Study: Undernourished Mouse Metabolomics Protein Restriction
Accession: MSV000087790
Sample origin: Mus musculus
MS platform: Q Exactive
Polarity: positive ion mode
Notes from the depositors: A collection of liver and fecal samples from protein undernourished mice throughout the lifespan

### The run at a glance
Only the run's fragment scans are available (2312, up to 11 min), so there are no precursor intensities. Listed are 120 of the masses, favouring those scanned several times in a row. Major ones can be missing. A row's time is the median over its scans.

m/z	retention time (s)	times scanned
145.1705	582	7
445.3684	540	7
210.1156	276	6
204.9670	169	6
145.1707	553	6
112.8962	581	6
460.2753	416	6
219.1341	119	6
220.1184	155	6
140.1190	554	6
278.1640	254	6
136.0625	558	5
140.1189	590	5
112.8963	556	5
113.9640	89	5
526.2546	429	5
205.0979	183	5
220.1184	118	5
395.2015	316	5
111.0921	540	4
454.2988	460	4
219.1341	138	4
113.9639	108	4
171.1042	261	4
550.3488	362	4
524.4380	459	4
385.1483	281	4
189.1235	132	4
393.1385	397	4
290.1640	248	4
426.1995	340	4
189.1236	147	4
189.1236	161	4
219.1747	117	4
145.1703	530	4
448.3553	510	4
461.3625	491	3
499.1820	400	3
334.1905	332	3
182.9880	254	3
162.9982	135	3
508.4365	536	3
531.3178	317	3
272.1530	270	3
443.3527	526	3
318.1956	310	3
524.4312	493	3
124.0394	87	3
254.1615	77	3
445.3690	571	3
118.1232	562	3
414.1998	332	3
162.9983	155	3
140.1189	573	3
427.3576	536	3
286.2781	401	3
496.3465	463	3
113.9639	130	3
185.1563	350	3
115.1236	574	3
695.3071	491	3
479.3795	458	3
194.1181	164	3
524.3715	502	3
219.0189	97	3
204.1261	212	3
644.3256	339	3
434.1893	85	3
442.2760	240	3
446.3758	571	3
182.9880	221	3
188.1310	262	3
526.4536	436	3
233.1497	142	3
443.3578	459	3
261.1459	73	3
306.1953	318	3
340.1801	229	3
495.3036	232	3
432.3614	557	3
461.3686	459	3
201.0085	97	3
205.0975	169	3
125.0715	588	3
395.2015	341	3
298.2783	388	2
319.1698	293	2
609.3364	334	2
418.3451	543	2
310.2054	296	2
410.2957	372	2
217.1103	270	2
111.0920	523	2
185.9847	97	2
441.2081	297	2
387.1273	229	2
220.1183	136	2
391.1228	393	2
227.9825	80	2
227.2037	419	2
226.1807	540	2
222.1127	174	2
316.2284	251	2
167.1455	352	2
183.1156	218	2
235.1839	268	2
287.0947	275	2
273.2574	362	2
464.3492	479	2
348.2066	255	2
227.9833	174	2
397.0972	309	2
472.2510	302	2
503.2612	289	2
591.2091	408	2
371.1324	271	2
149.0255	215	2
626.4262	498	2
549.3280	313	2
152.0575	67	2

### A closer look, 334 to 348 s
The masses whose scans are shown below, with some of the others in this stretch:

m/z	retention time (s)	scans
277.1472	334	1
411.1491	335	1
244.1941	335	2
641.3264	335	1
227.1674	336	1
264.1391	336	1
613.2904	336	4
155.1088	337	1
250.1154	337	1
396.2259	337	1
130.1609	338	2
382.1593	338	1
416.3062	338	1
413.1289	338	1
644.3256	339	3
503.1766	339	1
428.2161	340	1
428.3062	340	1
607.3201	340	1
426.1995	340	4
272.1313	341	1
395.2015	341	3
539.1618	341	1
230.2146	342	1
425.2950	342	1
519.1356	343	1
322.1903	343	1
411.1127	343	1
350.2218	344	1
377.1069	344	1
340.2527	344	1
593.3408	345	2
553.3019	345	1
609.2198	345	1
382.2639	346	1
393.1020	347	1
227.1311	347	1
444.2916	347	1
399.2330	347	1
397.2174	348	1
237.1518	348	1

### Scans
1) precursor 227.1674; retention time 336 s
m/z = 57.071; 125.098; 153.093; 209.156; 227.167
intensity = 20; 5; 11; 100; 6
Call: Mass differences fit H2O to 209.156. C13H23O3+; most likely C13H22O3 as [M+H]+. No structure assigned. This scan alone may not settle the call. Confidence 0.84.

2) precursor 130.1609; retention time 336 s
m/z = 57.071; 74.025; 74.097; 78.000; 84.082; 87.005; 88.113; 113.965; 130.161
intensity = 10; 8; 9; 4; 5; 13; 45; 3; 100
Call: Ion formula C8H20N+; adduct and structure open. Confidence 1.00. Likely class: Organonitrogen compounds.

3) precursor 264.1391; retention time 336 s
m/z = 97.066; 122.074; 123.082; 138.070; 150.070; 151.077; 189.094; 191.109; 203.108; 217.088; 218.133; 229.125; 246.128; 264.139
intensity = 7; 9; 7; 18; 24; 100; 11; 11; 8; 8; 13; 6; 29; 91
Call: Mass differences fit H2O to 246.128, CH2O2 to 218.133. No formula scored well. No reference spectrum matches.

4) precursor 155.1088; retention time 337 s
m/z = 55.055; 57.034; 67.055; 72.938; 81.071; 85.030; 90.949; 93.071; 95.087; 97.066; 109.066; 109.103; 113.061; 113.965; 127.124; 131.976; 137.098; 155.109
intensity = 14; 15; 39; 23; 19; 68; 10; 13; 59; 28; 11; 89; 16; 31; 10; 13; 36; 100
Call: Mass differences fit H2O to 137.098, C3H6 to 113.061, CH2O2 to 109.103, C2H4O2 to 95.087. Best ion formula, uncertain: C9H15O2+. This scan alone may not settle the call. Confidence 0.51.
Candidates for C9H14O2 [M+H]+, with the chance of each:
  0.11 4-Oxo-2-nonenal, CCCCCC(=O)C=CC=O
  0.05 5-pentyl-3H-furan-2-one, CCCCCC1=CCC(=O)O1
  0.84 other

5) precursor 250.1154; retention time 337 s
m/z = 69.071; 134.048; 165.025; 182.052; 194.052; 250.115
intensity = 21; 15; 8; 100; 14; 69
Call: Mass differences fit C4H8 to 194.052, C5H8 to 182.052. Best ion formula, uncertain: C11H16N5S+. This scan alone may not settle the call. Confidence 0.66.
Candidates for C11H15N5S [M+H]+, with the chance of each:
  0.36 N-(3-methylbut-2-enyl)-2-methylsulfanyl-7H-purin-6-amine, CSc1nc(NCC=C(C)C)c2[nH]cnc2n1
  0.64 other

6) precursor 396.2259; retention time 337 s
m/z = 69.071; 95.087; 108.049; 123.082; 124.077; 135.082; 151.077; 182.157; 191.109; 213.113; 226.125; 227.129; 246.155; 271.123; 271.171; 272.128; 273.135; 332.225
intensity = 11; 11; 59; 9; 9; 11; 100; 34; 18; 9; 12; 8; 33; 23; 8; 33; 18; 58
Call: By mass alone: 95.087 C7H11+, 69.071 C5H9+. No formula scored well. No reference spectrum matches.

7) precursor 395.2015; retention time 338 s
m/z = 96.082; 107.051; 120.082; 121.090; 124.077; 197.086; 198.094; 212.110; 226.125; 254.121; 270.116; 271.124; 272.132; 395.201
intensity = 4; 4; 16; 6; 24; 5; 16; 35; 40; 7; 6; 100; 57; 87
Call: Best ion formula, uncertain: C23H27N2O4+. This scan alone may not settle the call. Confidence 0.78.

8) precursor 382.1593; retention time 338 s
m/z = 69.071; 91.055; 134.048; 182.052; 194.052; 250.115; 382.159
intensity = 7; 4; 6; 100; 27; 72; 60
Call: Mass differences fit C5H8O4 to 250.115. Likely CSc1nc(NCC=C(C)C)c2ncn(C3OC(CO)C(O)C3O)c2n1 (C16H23N5O4S, [M+H]+). Confidence 0.78. Likely class: Purine nucleosides.
Candidates for C16H23N5O4S [M+H]+, with the chance of each:
  0.78 CSc1nc(NCC=C(C)C)c2ncn(C3OC(CO)C(O)C3O)c2n1
  0.22 other

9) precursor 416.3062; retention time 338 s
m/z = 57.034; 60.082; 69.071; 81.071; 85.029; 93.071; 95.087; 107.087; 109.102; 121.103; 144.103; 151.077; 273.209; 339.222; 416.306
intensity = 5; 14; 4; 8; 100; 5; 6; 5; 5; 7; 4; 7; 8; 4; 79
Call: Tentatively the lipid CAR 15:1;O2 (C22H41NO6, [M+H]+). Confidence 0.57.

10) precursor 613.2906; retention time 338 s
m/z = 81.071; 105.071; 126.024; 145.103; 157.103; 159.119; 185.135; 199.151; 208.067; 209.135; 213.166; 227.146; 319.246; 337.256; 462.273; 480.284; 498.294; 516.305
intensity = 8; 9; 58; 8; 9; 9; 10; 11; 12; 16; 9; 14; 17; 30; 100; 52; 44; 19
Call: Tentatively 3-Sulfocholyltaurine, CC(CCC(=O)NCCS(=O)(=O)O)C1CCC2C3C(O)CC4CC(OS(=O)(=O)O)CCC4(C)C3CC(O)C12C or a related isomer (C26H45NO10S2, [M+NH4]+). Confidence 0.52. Likely class: Steroids and steroid derivatives.
Candidates for C26H45NO10S2 [M+NH4]+, with the chance of each:
  0.26 3-Sulfocholyltaurine, CC(CCC(=O)NCCS(=O)(=O)O)C1CCC2C3C(O)CC4CC(OS(=O)(=O)O)CCC4(C)C3CC(O)C12C
  0.16 CC(CCC(=O)NCCS(=O)(=O)O)C1CCC2C3C(OS(=O)(=O)O)CC4CC(O)CCC4(C)C3CC(O)C12C
  0.58 other

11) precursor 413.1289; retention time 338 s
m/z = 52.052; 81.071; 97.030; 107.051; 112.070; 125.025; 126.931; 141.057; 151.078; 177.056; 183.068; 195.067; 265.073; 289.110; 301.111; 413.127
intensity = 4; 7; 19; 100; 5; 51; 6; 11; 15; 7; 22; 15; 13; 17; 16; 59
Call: C22H21O8+; most likely C22H20O8 as [M+H]+. No structure assigned. Confidence 0.89.

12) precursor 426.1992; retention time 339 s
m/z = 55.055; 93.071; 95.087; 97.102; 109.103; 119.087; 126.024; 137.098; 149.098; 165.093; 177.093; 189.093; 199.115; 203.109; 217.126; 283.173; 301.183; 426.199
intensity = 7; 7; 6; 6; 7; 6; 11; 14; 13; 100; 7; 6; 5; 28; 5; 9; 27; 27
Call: Best ion formula, uncertain: C21H32NO6S+. This scan alone may not settle the call. Confidence 0.68.

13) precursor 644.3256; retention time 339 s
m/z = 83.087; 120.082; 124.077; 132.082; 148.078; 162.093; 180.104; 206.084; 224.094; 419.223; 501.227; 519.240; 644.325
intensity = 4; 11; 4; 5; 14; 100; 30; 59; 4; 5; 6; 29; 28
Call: Ranked ion formulas (unconfirmed): C31H50NO13+ 0.53; C38H46NO8+ 0.36. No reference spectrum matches.

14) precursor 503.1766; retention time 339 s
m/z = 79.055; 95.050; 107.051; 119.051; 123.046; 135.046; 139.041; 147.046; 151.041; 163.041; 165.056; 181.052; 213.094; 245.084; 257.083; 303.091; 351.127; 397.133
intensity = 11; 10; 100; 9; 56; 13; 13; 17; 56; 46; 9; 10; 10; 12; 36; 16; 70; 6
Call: C29H27O8+; most likely C29H26O8 as [M+H]+. No structure assigned. Confidence 0.96. Likely class: Diarylheptanoids.

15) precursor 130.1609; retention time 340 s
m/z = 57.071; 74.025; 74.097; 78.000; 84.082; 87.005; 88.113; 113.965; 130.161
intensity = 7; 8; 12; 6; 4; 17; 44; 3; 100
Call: Mass differences fit C3H6 to 88.113, C4H8 to 74.097. Ion formula C8H20N+; adduct and structure open. Confidence 0.95. Likely class: Organonitrogen compounds. This scan alone may not settle the call.

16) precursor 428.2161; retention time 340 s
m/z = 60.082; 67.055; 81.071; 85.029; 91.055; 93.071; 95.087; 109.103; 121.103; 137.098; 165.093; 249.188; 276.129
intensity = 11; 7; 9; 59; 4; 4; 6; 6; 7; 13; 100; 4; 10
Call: Best ion formula, uncertain: C21H34NO6S+. This scan alone may not settle the call. Confidence 0.87.
Candidates for C21H33NO6S [M+H]+, with the chance of each:
  0.15 Cc1c(C)c2c(c(C)c1O)CCC(C)(CCCC(C)C(=O)NCCS(=O)(=O)O)O2 (in silico)
  0.85 other

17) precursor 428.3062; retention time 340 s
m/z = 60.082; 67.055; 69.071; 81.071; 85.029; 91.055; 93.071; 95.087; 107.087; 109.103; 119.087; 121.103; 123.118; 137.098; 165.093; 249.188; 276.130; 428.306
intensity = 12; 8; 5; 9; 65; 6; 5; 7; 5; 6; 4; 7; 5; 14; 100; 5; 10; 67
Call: Tentatively the lipid CAR 16:2;O2 (C23H41NO6, [M+H]+). This scan alone may not settle the call. Confidence 0.74.

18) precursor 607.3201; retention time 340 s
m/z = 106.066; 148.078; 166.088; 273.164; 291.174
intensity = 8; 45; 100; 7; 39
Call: Best ion formula, uncertain: C33H43N4O7+. This scan alone may not settle the call. Confidence 0.76.

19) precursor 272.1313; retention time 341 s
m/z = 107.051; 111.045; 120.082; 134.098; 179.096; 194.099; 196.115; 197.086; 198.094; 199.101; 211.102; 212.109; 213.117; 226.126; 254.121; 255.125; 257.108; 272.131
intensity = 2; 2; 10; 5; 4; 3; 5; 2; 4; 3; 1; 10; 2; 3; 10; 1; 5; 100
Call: Mass differences fit H2O to 254.121, CH2O2 to 226.126, C2H4O2 to 212.109. C16H18NO3+; most likely C16H17NO3 as [M+H]+. No structure assigned. This scan alone may not settle the call. Confidence 0.77.

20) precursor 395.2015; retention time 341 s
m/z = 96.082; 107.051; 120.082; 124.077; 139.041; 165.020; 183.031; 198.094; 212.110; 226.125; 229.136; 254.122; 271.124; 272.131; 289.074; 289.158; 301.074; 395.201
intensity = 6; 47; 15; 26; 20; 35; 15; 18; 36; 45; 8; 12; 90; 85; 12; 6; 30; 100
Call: Best ion formula, uncertain: C23H27N2O4+. This scan alone may not settle the call. Confidence 0.86.

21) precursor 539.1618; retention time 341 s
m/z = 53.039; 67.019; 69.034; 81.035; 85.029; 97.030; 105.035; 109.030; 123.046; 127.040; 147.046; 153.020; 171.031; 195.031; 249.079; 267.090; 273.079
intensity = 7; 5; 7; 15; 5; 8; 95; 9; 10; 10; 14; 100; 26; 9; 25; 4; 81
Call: Best ion formula, uncertain: C28H27O11+. This scan alone may not settle the call. Confidence 0.69.
Candidates for C28H26O11 [M+H]+, with the chance of each:
  0.45 O=C(OCC1OC(Oc2cc(O)c3c(c2)OC(c2ccc(O)cc2)CC3=O)C(O)C(O)C1O)c1ccccc1
  0.55 other

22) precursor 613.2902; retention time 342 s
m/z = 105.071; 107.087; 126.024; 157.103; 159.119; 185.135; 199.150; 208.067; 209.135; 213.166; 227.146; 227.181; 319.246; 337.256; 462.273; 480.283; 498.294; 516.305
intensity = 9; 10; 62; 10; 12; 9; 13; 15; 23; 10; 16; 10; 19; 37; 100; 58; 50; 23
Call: Tentatively 3-Sulfocholyltaurine, CC(CCC(=O)NCCS(=O)(=O)O)C1CCC2C3C(O)CC4CC(OS(=O)(=O)O)CCC4(C)C3CC(O)C12C or a related isomer (C26H45NO10S2, [M+NH4]+). Confidence 0.52. Likely class: Steroids and steroid derivatives.
Candidates for C26H45NO10S2 [M+NH4]+, with the chance of each:
  0.26 3-Sulfocholyltaurine, CC(CCC(=O)NCCS(=O)(=O)O)C1CCC2C3C(O)CC4CC(OS(=O)(=O)O)CCC4(C)C3CC(O)C12C
  0.16 CC(CCC(=O)NCCS(=O)(=O)O)C1CCC2C3C(OS(=O)(=O)O)CC4CC(O)CCC4(C)C3CC(O)C12C
  0.58 other

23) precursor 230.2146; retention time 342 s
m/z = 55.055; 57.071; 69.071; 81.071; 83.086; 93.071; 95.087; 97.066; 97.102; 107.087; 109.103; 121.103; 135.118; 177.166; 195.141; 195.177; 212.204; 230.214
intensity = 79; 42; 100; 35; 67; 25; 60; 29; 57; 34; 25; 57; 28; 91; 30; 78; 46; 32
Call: Mass differences fit H2O to 212.204, H2O + NH3 to 195.177. C13H28NO2+; most likely C13H27NO2 as [M+H]+. No structure assigned. This scan alone may not settle the call. Confidence 0.73.
Candidates for C13H27NO2 [M+H]+, with the chance of each:
  0.06 NC(=O)CCCCCCCCCCCCO (in silico)
  0.04 13-amino-tridecanoic acid, NCCCCCCCCCCCCC(=O)O
  0.04 12-aminotridecanoic acid, CC(N)CCCCCCCCCCC(=O)O
  0.86 other

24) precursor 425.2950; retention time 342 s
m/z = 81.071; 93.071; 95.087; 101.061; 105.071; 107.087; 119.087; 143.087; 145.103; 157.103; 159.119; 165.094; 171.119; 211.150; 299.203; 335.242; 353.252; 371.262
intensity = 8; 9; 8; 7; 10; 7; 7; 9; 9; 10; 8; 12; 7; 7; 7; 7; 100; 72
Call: Mass differences fit 3 H2O to 371.262. C24H41O6+; most likely C24H40O6 as [M+H]+. No structure assigned. This scan alone may not settle the call. Confidence 0.77.
Candidates for C24H40O6 [M+H]+, with the chance of each:
  0.12 CC(CCC(=O)O)C1CCC2C3C(O)C(O)C4CC(O)CCC4(C)C3CC(O)C12C
  0.09 CC(CCC(=O)O)C1(O)CCC2C3C(O)CC4CC(O)CCC4(C)C3CC(O)C21C
  0.06 CC(CCC(=O)O)C1C(O)CC2C3C(O)CC4CC(O)CCC4(C)C3CC(O)C21C
  0.06 1beta-Hydroxycholic acid, CC(CCC(=O)O)C1CCC2C3C(O)CC4CC(O)CC(O)C4(C)C3CC(O)C12C
  0.67 other

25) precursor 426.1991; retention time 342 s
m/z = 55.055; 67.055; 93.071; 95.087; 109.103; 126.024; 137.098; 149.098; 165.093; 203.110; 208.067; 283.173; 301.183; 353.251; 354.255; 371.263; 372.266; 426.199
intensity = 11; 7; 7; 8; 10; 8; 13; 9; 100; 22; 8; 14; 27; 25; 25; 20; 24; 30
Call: Best ion formula, uncertain: C21H32NO6S+. Confidence 0.65.

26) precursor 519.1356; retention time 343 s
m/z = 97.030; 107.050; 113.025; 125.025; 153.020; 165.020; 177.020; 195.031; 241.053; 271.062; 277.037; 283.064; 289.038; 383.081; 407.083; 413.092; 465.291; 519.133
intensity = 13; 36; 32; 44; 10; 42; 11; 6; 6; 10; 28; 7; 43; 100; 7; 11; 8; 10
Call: Best ion formula, uncertain: C28H23O10+. This scan alone may not settle the call. Confidence 0.52.

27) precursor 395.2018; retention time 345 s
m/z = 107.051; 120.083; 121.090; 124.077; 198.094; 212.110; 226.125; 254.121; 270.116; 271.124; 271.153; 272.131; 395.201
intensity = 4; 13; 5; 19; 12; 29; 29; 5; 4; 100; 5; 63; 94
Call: Best ion formula, uncertain: C23H27N2O4+. This scan alone may not settle the call. Confidence 0.84.

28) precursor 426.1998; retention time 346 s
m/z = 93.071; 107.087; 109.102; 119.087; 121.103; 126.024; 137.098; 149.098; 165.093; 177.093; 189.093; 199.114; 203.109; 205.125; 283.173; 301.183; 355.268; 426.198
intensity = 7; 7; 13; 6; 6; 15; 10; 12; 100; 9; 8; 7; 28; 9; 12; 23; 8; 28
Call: By mass alone: 137.098 C9H13O+, 121.103 C9H13+, 109.102 C8H13+, 107.087 C8H11+, 93.071 C7H9+. No formula scored well. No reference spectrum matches.

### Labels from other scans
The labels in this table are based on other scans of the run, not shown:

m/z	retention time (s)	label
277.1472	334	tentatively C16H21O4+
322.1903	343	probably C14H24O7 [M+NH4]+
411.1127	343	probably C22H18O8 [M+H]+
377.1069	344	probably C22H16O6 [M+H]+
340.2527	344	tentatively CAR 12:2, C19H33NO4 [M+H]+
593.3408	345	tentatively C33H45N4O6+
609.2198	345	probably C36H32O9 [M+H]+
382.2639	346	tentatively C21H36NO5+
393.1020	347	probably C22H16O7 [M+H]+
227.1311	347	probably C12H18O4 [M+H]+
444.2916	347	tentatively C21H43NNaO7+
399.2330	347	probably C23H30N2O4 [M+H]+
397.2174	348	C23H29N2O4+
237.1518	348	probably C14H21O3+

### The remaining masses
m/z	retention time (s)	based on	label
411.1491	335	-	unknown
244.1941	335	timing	probably [M+NH4]+ of the molecule that gives 227.1674 (C13H22O3)
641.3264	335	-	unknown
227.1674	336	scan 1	probably C13H22O3 [M+H]+
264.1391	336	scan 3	unknown
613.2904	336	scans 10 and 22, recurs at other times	tentatively 3-Sulfocholyltaurine or an isomer, C26H45NO10S2 [M+NH4]+ (perhaps background, or a peak's tail)
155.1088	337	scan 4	tentatively C9H15O2+
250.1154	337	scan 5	tentatively C11H16N5S+
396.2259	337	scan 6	unknown
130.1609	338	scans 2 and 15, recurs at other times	C8H20N+ (perhaps background, or a peak's tail)
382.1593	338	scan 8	likely CSc1nc(NCC=C(C)C)c2ncn(C3OC(CO)C(O)C3O)c2n1, C16H23N5O4S [M+H]+
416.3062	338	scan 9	tentatively CAR 15:1;O2, C22H41NO6 [M+H]+
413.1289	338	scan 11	probably C22H20O8 [M+H]+
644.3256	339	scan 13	unknown
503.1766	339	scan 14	probably C29H26O8 [M+H]+
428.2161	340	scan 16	tentatively C21H34NO6S+
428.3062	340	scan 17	tentatively CAR 16:2;O2, C23H41NO6 [M+H]+
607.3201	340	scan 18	tentatively C33H43N4O7+
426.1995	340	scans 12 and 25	tentatively C21H32NO6S+
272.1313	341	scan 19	probably C16H17NO3 [M+H]+
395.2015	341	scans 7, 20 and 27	tentatively C23H27N2O4+
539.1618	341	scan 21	tentatively C28H27O11+
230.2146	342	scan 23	probably C13H27NO2 [M+H]+
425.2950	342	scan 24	probably C24H40O6 [M+H]+
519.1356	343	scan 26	tentatively C28H23O10+
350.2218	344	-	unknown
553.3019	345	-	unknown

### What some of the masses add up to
- At 336 s, 2 masses probably come from one molecule, C13H22O3: 227.1674 [M+H]+ and 244.1941 [M+NH4]+.